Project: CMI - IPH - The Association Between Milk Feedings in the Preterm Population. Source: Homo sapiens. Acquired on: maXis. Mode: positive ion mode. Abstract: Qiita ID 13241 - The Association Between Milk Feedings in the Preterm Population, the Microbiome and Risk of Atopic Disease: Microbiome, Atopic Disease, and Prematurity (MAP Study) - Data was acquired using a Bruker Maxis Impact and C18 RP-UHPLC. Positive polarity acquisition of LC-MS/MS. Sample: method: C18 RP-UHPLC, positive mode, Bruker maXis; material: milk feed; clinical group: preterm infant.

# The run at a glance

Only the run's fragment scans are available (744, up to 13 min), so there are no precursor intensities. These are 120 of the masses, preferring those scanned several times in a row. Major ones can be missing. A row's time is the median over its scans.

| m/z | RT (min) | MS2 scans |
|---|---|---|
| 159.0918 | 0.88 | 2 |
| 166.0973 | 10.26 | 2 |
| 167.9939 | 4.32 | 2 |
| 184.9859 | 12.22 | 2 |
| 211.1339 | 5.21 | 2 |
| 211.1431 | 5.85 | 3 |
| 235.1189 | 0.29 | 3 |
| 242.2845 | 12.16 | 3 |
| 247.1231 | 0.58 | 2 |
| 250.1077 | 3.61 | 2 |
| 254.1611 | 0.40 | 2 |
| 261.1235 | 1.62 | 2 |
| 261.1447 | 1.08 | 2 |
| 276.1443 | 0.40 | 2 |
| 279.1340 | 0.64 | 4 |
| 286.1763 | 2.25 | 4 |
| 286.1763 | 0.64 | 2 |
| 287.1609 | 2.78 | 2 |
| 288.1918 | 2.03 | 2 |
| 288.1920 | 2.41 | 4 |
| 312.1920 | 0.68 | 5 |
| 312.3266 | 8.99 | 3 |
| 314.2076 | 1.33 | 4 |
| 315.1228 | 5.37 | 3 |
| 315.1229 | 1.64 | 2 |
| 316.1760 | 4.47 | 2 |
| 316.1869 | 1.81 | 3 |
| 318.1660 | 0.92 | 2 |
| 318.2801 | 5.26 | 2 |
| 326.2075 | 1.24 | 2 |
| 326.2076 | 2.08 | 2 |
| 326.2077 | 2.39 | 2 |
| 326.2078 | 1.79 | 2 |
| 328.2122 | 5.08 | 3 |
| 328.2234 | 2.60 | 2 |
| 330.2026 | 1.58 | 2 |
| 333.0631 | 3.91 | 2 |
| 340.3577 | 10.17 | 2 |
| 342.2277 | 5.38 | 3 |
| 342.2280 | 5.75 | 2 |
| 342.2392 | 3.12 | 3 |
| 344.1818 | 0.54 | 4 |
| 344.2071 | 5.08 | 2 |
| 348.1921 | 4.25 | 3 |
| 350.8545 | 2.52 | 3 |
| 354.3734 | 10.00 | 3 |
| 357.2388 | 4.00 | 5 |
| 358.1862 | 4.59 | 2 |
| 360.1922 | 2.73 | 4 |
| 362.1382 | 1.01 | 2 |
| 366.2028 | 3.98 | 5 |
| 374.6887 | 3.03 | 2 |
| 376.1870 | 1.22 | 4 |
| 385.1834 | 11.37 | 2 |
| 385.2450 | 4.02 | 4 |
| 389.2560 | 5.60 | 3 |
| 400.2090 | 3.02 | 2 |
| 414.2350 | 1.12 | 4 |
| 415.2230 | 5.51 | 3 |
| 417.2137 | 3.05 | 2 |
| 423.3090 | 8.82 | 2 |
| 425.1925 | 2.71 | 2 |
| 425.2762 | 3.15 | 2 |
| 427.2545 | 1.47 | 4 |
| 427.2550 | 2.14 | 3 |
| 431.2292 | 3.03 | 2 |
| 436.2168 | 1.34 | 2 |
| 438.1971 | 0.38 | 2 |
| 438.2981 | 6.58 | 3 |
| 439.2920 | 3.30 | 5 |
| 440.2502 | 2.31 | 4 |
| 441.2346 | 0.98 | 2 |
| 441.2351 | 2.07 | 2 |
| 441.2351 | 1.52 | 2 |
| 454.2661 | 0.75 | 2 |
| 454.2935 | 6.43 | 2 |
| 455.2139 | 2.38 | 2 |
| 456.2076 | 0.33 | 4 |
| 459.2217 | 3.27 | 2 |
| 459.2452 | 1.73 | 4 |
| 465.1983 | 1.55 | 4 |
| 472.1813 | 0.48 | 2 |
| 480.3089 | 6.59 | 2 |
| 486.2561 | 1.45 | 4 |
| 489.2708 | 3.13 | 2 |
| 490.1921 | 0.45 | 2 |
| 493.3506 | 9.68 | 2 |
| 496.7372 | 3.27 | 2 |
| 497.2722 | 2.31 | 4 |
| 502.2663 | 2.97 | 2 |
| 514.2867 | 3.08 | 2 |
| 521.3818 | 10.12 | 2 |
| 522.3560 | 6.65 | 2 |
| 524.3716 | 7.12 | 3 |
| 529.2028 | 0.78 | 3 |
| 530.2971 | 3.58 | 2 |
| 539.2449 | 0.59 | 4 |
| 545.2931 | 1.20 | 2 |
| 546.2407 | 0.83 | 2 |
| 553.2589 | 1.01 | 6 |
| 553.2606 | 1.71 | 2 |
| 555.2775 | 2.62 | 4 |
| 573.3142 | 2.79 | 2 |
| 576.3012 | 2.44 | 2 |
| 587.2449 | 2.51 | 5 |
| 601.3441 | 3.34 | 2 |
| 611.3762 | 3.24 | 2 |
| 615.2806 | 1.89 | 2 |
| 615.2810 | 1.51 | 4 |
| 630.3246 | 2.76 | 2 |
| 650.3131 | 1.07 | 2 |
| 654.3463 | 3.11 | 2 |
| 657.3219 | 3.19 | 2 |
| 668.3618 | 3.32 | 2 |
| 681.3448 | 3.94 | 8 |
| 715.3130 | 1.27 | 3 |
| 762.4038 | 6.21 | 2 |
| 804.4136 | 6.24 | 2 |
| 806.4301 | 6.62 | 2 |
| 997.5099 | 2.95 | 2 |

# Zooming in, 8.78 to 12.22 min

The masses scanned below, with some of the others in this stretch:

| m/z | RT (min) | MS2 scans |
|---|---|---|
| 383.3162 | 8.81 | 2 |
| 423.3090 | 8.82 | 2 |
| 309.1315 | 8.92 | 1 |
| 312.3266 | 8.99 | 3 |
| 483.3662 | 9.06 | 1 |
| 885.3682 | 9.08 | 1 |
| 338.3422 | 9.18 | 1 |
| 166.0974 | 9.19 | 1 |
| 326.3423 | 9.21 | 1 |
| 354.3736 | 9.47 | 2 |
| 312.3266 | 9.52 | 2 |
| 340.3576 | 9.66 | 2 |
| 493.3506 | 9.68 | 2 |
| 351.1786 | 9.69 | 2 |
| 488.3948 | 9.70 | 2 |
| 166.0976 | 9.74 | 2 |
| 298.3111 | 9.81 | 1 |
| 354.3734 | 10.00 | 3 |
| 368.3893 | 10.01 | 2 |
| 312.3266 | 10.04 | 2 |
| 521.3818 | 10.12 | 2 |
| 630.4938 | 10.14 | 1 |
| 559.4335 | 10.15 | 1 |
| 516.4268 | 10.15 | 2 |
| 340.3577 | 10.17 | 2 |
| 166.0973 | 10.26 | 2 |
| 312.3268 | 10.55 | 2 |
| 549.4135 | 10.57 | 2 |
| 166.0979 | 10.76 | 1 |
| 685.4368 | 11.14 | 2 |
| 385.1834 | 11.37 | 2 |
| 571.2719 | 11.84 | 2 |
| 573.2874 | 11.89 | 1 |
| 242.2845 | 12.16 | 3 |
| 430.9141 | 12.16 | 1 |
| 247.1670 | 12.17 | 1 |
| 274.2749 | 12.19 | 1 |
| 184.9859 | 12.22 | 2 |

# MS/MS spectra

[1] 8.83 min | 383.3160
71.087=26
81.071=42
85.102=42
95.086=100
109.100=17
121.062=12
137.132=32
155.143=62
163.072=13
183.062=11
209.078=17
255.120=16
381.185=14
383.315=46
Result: Tentative composition C23H43O4+. Estimated probability 0.87.
Peak formulas, by exact mass: 383.315 C23H43O4+ precursor; 155.143 C10H19O+; 137.132 C10H17+; 95.086 C7H11+; 85.102 C6H13+; 81.071 C6H9+

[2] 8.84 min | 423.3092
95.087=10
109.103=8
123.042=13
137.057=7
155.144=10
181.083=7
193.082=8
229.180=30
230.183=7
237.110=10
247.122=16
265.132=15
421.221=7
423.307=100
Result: No confident match or formula.

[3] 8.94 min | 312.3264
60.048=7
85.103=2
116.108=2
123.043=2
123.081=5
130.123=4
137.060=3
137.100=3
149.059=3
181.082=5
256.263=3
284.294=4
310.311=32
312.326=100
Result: C20H42NO+; most likely C20H41NO as [M+H]+. No structure assigned.

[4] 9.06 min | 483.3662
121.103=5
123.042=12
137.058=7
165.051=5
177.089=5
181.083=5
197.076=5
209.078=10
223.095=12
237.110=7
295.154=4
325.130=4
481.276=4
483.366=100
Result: No confident match or formula.

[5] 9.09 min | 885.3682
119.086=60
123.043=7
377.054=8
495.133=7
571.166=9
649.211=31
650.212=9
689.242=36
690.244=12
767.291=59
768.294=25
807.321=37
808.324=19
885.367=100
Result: Tentatively CC(C)(c1ccccc1)c1ccc(OP2(=O)OCC3(CO2)COP(=O)(Oc2ccc(C(C)(C)c4ccccc4)cc2C(C)(C)c2ccccc2)OC3)c(C(C)(C)c2ccccc2)c1 (C53H58O8P2, [M+H]+). Estimated probability 0.55.
Peak formulas, by exact mass: 885.367 C53H59O8P2+ precursor; 807.321 C47H53O8P2+ (loss of C6H6); 767.291 C44H49O8P2+; 689.242 C38H43O8P2+; 649.211 C35H39O8P2+; 571.166 C29H33O8P2+; 495.133 C23H29O8P2+; 119.086 C9H11+
Possible structures for C53H58O8P2 [M+H]+ (probability): CC(C)(c1ccccc1)c1ccc(OP2(=O)OCC3(CO2)COP(=O)(Oc2ccc(C(C)(C)c4ccccc4)cc2C(C)(C)c2ccccc2)OC3)c(C(C)(C)c2ccccc2)c1, p=0.55; not listed, p=0.45

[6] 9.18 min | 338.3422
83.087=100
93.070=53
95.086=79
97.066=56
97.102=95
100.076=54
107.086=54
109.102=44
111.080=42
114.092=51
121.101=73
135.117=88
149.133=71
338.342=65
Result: The ion is C22H44NO+. Estimated probability 1.00. Class: Fatty Acyls.
Peak formulas, by exact mass: 338.342 C22H44NO+ precursor; 149.133 C11H17+; 135.117 C10H15+; 121.101 C9H13+; 114.092 C6H12NO+; 111.080 C7H11O+; 109.102 C8H13+; 107.086 C8H11+; 100.076 C5H10NO+; 97.102 C7H13+; 97.066 C6H9O+; 95.086 C7H11+; 93.070 C7H9+

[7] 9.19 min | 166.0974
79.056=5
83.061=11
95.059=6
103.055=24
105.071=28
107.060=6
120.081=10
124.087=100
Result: Tentative composition C8H12N3O+. Estimated probability 0.63.
Peak formulas, by exact mass: 124.087 C6H10N3+ (loss of C2H2O); 107.060 C6H7N2+ (loss of C2H5NO); 83.061 C4H7N2+ (loss of C4H5NO)

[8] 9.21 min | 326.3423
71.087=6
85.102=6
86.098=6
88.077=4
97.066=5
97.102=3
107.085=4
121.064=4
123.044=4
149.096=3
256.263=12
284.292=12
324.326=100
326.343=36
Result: Tentative composition C21H44NO+.

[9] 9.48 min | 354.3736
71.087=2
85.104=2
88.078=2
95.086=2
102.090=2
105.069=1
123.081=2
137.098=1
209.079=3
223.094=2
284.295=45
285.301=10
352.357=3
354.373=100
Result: C23H48NO+; most likely C23H47NO as [M+H]+. No structure assigned. This scan alone may not settle the call. Estimated probability 0.84.
Peak formulas, by exact mass: 354.373 C23H48NO+ precursor; 284.295 C18H38NO+ (loss of C5H10)

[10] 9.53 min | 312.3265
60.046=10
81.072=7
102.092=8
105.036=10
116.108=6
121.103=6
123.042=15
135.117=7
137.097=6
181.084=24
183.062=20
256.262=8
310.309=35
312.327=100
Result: Tentative composition C20H42NO+. This scan alone may not settle the call.

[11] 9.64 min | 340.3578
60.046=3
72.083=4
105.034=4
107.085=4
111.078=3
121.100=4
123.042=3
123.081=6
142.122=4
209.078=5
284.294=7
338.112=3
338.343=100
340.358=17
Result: Tentative composition C22H46NO+. This spectrum alone may not be enough to confirm it.

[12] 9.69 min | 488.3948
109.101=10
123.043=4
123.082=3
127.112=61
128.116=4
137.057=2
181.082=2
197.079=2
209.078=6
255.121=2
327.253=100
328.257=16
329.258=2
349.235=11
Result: Tentative composition C27H54NO6+.
Peak formulas, by exact mass: 327.253 C19H35O4+; 127.112 C8H15O+; 109.101 C8H13+

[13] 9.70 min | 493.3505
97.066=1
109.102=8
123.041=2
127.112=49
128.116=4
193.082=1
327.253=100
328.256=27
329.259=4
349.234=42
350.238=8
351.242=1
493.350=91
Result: Tentative composition C27H50NaO6+.
Peak formulas, by exact mass: 493.350 C27H50NaO6+ precursor; 349.234 C19H34NaO4+; 327.253 C19H35O4+; 127.112 C8H15O+; 109.102 C8H13+

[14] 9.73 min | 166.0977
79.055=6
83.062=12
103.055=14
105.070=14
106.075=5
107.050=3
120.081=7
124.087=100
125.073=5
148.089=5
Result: Tentative composition C8H12N3O+. Estimated probability 0.63.
Peak formulas, by exact mass: 124.087 C6H10N3+ (loss of C2H2O); 79.055 C6H7+ (loss of C2H5N3O)

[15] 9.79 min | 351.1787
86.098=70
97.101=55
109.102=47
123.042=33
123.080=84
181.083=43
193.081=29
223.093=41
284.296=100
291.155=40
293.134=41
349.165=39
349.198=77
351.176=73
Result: Low-mass fragments fit 97.101 C7H13+.

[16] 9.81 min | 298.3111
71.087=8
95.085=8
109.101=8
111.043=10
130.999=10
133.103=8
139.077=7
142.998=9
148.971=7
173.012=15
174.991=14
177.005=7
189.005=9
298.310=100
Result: Tentative composition C19H40NO+. This scan alone may not settle the call.

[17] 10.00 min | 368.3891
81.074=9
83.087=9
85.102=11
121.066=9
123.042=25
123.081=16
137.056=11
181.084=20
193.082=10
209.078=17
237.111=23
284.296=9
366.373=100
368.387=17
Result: Low-mass fragments fit 123.081 C8H11O+. Candidate ion formulas, none certain: C24H50NO+, score 0.11.

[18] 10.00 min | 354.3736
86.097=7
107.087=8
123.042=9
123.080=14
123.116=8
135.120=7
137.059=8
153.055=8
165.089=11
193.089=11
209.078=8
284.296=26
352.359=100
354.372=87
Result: Tentative composition C23H48NO+.

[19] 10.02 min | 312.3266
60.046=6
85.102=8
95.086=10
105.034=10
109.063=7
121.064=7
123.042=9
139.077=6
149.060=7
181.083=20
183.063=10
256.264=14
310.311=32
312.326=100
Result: Tentative composition C20H42NO+. This scan alone may not settle the call.

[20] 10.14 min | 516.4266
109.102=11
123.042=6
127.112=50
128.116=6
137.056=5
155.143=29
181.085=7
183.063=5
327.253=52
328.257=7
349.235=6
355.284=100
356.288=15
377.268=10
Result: C29H58NO6+; most likely C29H54O6 as [M+NH4]+. No structure assigned. Estimated probability 0.96. Class: Glycerolipids.
Peak formulas, by exact mass: 355.284 C21H39O4+; 327.253 C19H35O4+; 155.143 C10H19O+; 127.112 C8H15O+; 109.102 C8H13+

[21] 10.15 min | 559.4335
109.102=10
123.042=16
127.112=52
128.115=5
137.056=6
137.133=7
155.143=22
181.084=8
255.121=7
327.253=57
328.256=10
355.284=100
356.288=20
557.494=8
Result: Low-mass fragments fit 155.143 C10H19O+, 137.133 C10H17+, 127.112 C8H15O+, 109.102 C8H13+. Candidate ion formulas, none certain: C33H60NaO5+, score 0.10.

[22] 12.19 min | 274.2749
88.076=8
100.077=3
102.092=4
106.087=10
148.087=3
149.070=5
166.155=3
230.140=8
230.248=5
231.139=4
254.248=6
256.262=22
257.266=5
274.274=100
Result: The ion is C16H36NO2+.

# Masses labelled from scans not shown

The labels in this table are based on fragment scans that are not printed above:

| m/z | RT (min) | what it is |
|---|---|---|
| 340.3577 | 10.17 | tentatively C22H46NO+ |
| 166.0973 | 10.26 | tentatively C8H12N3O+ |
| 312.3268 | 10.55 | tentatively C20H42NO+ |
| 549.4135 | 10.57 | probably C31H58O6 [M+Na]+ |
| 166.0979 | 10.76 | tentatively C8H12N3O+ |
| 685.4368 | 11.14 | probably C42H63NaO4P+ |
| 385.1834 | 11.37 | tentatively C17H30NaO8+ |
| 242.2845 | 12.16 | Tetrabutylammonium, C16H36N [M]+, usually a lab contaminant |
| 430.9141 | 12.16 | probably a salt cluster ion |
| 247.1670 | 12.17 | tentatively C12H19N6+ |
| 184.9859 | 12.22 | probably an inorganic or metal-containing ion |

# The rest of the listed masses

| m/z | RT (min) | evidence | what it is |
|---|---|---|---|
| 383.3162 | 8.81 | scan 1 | tentatively C23H43O4+ |
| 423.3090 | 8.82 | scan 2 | unlabelled |
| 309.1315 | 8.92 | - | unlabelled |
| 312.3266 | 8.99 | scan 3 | probably C20H41NO [M+H]+ |
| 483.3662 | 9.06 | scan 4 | unlabelled |
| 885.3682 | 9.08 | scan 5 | tentatively CC(C)(c1ccccc1)c1ccc(OP2(=O)OCC3(CO2)COP(=O)(Oc2ccc(C(C)(C)c4ccccc4)cc2C(C)(C)c2ccccc2)OC3)c(C(C)(C)c2ccccc2)c1, C53H58O8P2 [M+H]+, usually a lab contaminant |
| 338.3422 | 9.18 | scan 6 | C22H44NO+ |
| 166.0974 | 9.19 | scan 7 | tentatively C8H12N3O+ |
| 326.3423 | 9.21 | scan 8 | tentatively C21H44NO+ |
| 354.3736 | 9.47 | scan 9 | probably C23H47NO [M+H]+ |
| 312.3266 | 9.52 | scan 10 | tentatively C20H42NO+ |
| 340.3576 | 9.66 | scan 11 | tentatively C22H46NO+ |
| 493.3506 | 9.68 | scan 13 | tentatively C27H50NaO6+ |
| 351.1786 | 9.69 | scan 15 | unlabelled |
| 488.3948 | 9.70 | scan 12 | tentatively C27H54NO6+ |
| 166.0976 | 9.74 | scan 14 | tentatively C8H12N3O+ |
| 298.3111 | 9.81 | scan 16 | tentatively C19H40NO+ |
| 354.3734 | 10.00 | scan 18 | tentatively C23H48NO+ |
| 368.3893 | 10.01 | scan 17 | unlabelled |
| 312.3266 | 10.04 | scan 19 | tentatively C20H42NO+ |
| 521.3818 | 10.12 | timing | probably [M+Na]+ of the molecule that gives 516.4268 (C29H54O6) |
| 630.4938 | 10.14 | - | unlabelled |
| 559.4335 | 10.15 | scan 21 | unlabelled |
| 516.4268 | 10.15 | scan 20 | probably C29H54O6 [M+NH4]+ |
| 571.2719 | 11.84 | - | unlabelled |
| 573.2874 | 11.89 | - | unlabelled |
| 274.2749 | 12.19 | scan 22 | probably C16H36NO2+ |

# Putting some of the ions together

- At 10.15 min, 2 masses probably come from one molecule, C29H54O6: 516.4268 [M+NH4]+ and 521.3818 [M+Na]+.